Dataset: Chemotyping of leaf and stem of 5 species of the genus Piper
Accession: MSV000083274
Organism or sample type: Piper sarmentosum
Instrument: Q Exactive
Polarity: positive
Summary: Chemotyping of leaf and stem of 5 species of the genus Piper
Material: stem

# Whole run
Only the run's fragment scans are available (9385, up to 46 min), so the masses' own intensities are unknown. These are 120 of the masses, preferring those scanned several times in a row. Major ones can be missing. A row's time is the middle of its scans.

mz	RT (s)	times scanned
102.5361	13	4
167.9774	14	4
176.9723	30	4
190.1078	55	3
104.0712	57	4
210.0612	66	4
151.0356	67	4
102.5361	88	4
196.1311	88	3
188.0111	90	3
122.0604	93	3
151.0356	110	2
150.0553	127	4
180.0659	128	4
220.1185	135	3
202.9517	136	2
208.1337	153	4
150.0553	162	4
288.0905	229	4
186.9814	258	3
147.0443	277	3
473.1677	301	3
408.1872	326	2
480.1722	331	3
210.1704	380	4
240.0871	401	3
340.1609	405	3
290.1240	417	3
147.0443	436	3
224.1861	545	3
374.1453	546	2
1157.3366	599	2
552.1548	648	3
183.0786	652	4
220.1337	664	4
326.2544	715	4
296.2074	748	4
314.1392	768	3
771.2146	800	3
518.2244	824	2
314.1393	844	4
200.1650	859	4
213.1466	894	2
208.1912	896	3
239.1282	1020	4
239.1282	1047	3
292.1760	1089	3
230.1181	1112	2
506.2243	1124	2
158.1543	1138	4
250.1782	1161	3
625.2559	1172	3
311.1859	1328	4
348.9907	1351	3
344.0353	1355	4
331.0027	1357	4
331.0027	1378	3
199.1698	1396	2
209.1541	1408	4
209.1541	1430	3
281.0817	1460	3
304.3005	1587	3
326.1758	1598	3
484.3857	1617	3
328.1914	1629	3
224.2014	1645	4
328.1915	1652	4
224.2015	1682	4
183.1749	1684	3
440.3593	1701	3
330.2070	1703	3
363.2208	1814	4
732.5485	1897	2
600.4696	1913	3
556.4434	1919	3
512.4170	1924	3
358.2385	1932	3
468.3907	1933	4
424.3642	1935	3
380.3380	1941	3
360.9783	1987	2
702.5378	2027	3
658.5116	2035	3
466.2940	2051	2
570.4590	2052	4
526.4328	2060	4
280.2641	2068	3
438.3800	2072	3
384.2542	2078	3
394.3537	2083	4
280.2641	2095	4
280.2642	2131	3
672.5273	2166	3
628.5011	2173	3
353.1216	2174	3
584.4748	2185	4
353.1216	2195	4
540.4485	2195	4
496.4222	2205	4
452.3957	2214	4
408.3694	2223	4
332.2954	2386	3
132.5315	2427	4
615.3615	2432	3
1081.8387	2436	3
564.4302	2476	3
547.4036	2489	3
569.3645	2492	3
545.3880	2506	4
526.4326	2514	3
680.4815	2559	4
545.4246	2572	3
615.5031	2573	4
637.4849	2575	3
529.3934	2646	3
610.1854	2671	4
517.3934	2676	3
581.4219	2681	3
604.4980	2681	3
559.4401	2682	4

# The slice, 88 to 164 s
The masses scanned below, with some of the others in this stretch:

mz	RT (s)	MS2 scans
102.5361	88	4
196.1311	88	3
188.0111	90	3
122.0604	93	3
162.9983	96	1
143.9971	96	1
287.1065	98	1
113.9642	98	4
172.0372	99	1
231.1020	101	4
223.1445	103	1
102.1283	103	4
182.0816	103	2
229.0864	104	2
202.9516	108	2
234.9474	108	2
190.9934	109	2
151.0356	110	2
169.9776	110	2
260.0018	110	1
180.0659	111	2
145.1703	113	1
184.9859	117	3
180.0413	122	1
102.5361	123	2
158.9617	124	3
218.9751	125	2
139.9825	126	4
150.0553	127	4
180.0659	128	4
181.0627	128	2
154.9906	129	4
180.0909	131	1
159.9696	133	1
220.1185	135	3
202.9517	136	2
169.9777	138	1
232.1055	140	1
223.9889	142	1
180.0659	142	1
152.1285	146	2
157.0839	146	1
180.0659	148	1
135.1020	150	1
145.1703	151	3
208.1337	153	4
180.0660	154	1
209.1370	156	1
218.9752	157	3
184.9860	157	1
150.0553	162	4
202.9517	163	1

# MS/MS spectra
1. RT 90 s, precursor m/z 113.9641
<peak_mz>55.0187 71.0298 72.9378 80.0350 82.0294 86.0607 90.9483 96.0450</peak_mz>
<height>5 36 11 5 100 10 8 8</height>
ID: Likely iron adduct ion: FeC2H4NO+. This scan alone may not settle the call. Estimated probability 0.95.

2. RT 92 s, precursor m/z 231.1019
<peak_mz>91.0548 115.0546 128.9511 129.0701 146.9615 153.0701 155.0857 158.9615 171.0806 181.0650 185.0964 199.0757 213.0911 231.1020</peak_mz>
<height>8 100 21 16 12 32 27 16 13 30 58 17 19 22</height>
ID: C14H14O3, seen as [M+H]+. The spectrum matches Kawain, COC1=CC(=O)OC(C=Cc2ccccc2)C1 (MSI level 2).
Fragment ions:
- 91.0548 = C7H7+ benzyl/tropylium
- 115.0546 = C9H7+
- 129.0701 = C10H9+
- 153.0701 = C12H9+
- 155.0857 = C12H11+
- 171.0806 = C12H11O+
- 181.0650 = C13H9O+
- 185.0964 = C13H13O+
- 199.0757 = C13H11O2+
- 213.0911 = C14H13O2+
- 231.1020 = precursor

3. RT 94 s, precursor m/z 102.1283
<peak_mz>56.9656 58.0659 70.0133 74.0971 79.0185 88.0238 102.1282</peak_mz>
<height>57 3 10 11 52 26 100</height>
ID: Tentative composition C6H16N+. This scan alone may not settle the call. Some main peaks are unassigned, so the spectrum may be mixed.

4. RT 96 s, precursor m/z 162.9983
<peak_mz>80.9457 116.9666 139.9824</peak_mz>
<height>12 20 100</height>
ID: Reads as inorganic or metal-containing ion. Estimated probability 0.80.

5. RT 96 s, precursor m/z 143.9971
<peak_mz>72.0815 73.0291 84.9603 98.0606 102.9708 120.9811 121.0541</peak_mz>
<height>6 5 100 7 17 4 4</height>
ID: Likely calcium adduct ion: CaC3H6NO3+. Estimated probability 0.58.

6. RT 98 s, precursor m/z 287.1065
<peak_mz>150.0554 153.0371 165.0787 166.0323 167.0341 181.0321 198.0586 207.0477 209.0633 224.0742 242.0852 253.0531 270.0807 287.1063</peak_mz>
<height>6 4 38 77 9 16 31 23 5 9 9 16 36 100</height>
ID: The ion is C12H19N2O4S+. Estimated probability 0.96.
Fragment ions:
- 150.0554 = C8H8NO2+
- 153.0371 = C8H9OS+
- 165.0787 = C9H11NO2+•
- 166.0323 = C8H8NOS+
- 181.0321 = C9H9O2S+
- 198.0586 = C9H12NO2S+
- 207.0477 = C11H11O2S+
- 209.0633 = C11H13O2S+
- 224.0742 = C11H14NO2S+
- 242.0852 = C11H16NO3S+
- 270.0807 = C12H16NO4S+
- 287.1063 = precursor

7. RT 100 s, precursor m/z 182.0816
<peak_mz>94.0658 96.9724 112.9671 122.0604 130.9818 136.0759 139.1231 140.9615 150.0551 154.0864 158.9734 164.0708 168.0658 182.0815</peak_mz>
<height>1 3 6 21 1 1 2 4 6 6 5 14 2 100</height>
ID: Ion C9H12NO3+, likely [M+H]+ of C9H11NO3; structure open. Estimated probability 0.73.
Fragment ions:
- 94.0658 = C6H8N+
- 122.0604 = C7H8NO+
- 136.0759 = C8H10NO+
- 150.0551 = C8H8NO2+
- 154.0864 = C8H12NO2+
- 164.0708 = C9H10NO2+
- 168.0658 = C8H10NO3+
- 182.0815 = precursor

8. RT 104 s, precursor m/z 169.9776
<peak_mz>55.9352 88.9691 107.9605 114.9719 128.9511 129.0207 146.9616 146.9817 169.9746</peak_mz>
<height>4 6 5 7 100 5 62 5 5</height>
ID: Reads as inorganic or metal-containing ion. Estimated probability 0.80.

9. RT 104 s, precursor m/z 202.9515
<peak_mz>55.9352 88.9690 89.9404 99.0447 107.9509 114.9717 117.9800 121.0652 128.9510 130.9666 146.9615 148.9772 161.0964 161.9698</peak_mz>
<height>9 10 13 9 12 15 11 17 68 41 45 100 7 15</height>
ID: Reads as inorganic or metal-containing ion. Estimated probability 0.80.

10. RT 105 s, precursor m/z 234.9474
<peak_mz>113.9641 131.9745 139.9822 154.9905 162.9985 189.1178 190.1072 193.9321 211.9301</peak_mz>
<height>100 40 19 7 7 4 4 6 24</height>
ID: Reads as inorganic or metal-containing ion. Estimated probability 0.80.

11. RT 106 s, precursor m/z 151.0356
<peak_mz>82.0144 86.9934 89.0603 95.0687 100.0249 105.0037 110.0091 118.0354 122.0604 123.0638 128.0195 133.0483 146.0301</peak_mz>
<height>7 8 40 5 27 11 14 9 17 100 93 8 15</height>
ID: Likely magnesium adduct ion: MgC5H7N2O2+. Estimated probability 0.60.

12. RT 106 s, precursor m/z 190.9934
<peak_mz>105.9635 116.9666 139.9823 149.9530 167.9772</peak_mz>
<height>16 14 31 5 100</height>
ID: Reads as inorganic or metal-containing ion. Estimated probability 0.80.

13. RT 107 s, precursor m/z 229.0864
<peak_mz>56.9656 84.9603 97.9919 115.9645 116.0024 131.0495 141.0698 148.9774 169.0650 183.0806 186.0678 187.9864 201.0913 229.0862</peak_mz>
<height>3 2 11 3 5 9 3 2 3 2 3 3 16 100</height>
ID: [M+H]+ of C14H12O3, probably Desmethoxyyangonin, COc1cc(C=Cc2ccccc2)oc(=O)c1. Estimated probability 0.73.
Structure candidates for C14H12O3 [M+H]+, most likely first:
- Desmethoxyyangonin, COc1cc(C=Cc2ccccc2)oc(=O)c1 (73%)
- 2-methoxy-6-[(E)-2-phenylethenyl]pyran-4-one, COc1cc(=O)cc(C=Cc2ccccc2)o1 (4%)
- none of these (23%)
Fragment ions:
- 131.0495 = C9H7O+
- 141.0698 = C11H9+
- 169.0650 = C12H9O+
- 183.0806 = C13H11O+
- 186.0678 = C12H10O2+•
- 201.0913 = C13H13O2+
- 229.0862 = precursor

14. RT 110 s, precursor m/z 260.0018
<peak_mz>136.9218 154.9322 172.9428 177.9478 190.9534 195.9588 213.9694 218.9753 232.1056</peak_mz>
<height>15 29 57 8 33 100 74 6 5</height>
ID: Reads as inorganic or metal-containing ion. Estimated probability 0.80.

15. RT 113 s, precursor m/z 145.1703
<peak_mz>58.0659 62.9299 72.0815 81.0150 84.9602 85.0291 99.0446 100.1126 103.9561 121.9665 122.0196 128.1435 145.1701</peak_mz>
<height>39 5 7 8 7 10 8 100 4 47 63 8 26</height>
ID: Ion C8H21N2+, likely [M+H]+ of C8H20N2; structure open. Estimated probability 0.86.
Fragment ions:
- 58.0659 = C3H8N+
- 72.0815 = C4H10N+
- 100.1126 = C6H14N+
- 128.1435 = C8H18N+
- 145.1701 = precursor

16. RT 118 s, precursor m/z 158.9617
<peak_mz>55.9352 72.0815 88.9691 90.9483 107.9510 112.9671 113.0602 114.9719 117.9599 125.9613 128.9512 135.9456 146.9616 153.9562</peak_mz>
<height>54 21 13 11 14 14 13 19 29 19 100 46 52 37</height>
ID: Reads as salt cluster ion. Estimated probability 0.80.

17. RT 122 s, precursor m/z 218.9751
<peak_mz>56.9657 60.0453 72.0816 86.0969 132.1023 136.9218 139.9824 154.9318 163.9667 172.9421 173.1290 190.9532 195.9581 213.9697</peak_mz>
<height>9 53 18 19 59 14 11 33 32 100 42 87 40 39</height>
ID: Reads as inorganic or metal-containing ion. This scan alone may not settle the call. Estimated probability 0.78.

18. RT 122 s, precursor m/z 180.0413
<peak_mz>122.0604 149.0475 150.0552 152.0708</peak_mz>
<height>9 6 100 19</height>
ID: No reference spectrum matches. No formula scored well.

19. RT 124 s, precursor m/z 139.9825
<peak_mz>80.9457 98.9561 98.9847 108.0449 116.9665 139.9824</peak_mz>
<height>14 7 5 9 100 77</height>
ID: Reads as inorganic or metal-containing ion. This scan alone may not settle the call. Estimated probability 0.78.

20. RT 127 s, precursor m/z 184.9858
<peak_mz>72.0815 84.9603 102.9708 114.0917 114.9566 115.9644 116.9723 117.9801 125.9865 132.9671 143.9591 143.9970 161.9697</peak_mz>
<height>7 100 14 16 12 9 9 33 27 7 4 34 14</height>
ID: Reads as inorganic or metal-containing ion. Estimated probability 0.80.

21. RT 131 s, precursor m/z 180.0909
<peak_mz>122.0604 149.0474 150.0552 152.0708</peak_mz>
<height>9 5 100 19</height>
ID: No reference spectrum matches. No formula scored well. By mass alone: 152.0708 C8H10NO2+, 122.0604 C7H8NO+.

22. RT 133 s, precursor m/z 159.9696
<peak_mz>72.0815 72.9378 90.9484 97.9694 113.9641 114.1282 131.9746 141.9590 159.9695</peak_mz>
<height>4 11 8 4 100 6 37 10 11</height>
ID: Reads as inorganic or metal-containing ion. Estimated probability 0.80.

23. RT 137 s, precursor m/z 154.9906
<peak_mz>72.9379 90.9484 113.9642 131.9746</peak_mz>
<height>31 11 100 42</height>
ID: Reads as inorganic or metal-containing ion. Estimated probability 0.80.

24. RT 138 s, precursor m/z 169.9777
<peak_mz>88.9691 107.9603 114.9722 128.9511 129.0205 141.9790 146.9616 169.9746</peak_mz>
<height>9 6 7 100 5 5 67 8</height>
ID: Reads as inorganic or metal-containing ion. Estimated probability 0.80.

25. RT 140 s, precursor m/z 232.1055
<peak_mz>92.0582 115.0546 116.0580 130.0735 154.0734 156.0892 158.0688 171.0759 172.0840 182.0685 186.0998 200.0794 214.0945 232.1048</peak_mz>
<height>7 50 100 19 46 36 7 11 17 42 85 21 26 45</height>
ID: The ion is C14H15O3+. The selected precursor is its M+1 isotope peak.

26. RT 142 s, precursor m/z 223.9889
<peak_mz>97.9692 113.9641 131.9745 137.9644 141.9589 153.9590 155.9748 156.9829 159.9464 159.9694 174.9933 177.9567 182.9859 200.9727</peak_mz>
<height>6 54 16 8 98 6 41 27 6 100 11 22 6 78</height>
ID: Reads as inorganic or metal-containing ion. Estimated probability 0.80.

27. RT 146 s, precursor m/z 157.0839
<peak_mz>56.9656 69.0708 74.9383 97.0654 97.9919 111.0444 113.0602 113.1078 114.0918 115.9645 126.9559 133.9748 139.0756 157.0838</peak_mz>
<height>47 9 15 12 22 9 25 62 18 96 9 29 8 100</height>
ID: The ion is C6H14NaO3+. Another ion of the same compound would help confirm this. Some main peaks are unassigned, so the spectrum may be mixed.

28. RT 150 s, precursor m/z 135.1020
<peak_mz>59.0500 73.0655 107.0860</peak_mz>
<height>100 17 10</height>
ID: [M+H]+ of C6H14O3, probably Diglyme, COCCOCCOC. Estimated probability 0.71. Likely class: Organooxygen compounds.
Structure candidates for C6H14O3 [M+H]+, most likely first:
- Diglyme, COCCOCCOC (71%)
- none of these (29%)
Fragment ions:
- 59.0500 = C3H7O+
- 73.0655 = C4H9O+

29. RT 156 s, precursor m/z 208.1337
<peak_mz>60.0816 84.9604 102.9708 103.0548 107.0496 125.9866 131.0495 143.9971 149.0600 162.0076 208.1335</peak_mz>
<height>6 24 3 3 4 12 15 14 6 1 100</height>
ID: The ion is C12H18NO2+.

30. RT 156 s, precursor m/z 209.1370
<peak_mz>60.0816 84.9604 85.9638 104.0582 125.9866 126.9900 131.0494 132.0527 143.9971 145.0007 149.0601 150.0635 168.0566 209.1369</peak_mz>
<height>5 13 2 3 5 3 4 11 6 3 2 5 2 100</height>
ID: The ion is C12H18NO2+. The selected precursor is its M+1 isotope peak.

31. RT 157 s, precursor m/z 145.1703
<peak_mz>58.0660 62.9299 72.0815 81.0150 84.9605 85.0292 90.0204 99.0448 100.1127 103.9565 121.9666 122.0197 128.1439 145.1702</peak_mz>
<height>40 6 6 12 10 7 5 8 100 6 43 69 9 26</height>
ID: Ion C8H21N2+, likely [M+H]+ of C8H20N2; structure open. Estimated probability 0.86.
Fragment ions:
- 58.0660 = C3H8N+
- 72.0815 = C4H10N+
- 100.1127 = C6H14N+
- 128.1439 = C8H18N+
- 145.1702 = precursor

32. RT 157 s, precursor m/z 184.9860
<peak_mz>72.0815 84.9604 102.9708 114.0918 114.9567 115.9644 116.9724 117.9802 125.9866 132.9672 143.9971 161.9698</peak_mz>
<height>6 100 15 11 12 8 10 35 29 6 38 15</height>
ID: Reads as inorganic or metal-containing ion. Estimated probability 0.80.

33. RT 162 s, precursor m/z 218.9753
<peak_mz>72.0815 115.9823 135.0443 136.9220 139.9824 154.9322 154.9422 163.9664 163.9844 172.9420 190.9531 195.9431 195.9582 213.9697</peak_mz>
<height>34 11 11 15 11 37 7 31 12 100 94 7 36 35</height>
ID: Reads as inorganic or metal-containing ion. Estimated probability 0.80.

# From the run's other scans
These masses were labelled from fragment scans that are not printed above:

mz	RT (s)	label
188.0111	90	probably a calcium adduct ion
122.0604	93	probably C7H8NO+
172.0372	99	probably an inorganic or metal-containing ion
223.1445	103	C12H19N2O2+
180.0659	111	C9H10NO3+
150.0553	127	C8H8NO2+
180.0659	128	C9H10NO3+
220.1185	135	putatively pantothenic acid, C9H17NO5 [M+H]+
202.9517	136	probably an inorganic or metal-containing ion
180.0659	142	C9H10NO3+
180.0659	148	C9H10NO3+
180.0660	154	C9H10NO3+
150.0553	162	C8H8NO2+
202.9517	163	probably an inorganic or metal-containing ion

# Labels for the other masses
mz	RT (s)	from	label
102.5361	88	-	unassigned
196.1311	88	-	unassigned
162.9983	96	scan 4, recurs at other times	probably an inorganic or metal-containing ion (perhaps background, or a peak's tail)
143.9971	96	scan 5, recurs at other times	probably a calcium adduct ion (perhaps background, or a peak's tail)
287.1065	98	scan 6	C12H19N2O4S+
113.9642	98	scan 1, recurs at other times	probably an iron adduct ion (perhaps background, or a peak's tail)
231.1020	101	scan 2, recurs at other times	putatively Kawain, C14H14O3 [M+H]+ (perhaps background, or a peak's tail)
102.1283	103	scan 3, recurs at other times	tentatively C6H16N+ (the spectrum may be mixed) (perhaps background, or a peak's tail)
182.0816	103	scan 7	probably C9H11NO3 [M+H]+
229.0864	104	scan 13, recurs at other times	likely Desmethoxyyangonin, C14H12O3 [M+H]+ (perhaps background, or a peak's tail)
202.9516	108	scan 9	probably an inorganic or metal-containing ion
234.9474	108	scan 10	probably an inorganic or metal-containing ion
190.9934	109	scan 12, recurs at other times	probably an inorganic or metal-containing ion (perhaps background, or a peak's tail)
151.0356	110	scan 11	probably a magnesium adduct ion
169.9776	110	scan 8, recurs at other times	probably an inorganic or metal-containing ion (perhaps background, or a peak's tail)
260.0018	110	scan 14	probably an inorganic or metal-containing ion
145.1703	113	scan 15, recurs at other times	probably C8H20N2 [M+H]+ (perhaps background, or a peak's tail)
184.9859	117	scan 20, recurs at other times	probably an inorganic or metal-containing ion (perhaps background, or a peak's tail)
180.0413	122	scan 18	unassigned
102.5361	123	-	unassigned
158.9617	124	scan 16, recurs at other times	probably a salt cluster ion (perhaps background, or a peak's tail)
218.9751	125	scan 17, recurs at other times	probably an inorganic or metal-containing ion (perhaps background, or a peak's tail)
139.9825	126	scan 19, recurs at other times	probably an inorganic or metal-containing ion (perhaps background, or a peak's tail)
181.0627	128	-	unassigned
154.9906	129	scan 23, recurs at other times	probably an inorganic or metal-containing ion (perhaps background, or a peak's tail)
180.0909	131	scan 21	unassigned
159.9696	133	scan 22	probably an inorganic or metal-containing ion
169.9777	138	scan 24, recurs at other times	probably an inorganic or metal-containing ion (perhaps background, or a peak's tail)
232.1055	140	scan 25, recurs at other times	perhaps an isotope peak of C14H15O3+ (perhaps background, or a peak's tail)
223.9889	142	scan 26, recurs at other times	probably an inorganic or metal-containing ion (perhaps background, or a peak's tail)
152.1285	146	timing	probably [M+NH4]+ of the molecule that gives 135.1020 (likely Diglyme), usually a lab contaminant
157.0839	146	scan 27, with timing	probably [M+Na]+ of the molecule that gives 135.1020 (likely Diglyme), usually a lab contaminant
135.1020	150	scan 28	likely Diglyme, C6H14O3 [M+H]+, usually a lab contaminant
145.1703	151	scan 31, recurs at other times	probably C8H20N2 [M+H]+ (perhaps background, or a peak's tail)
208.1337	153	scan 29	probably C12H18NO2+
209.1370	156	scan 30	perhaps an isotope peak of C12H18NO2+
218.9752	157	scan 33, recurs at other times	probably an inorganic or metal-containing ion (perhaps background, or a peak's tail)
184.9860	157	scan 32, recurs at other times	probably an inorganic or metal-containing ion (perhaps background, or a peak's tail)

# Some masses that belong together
- At 150 s, 3 masses probably come from one molecule, likely Diglyme (C6H14O3), usually a lab contaminant: 135.1020 [M+H]+, 157.0839 [M+Na]+ and 152.1285 [M+NH4]+.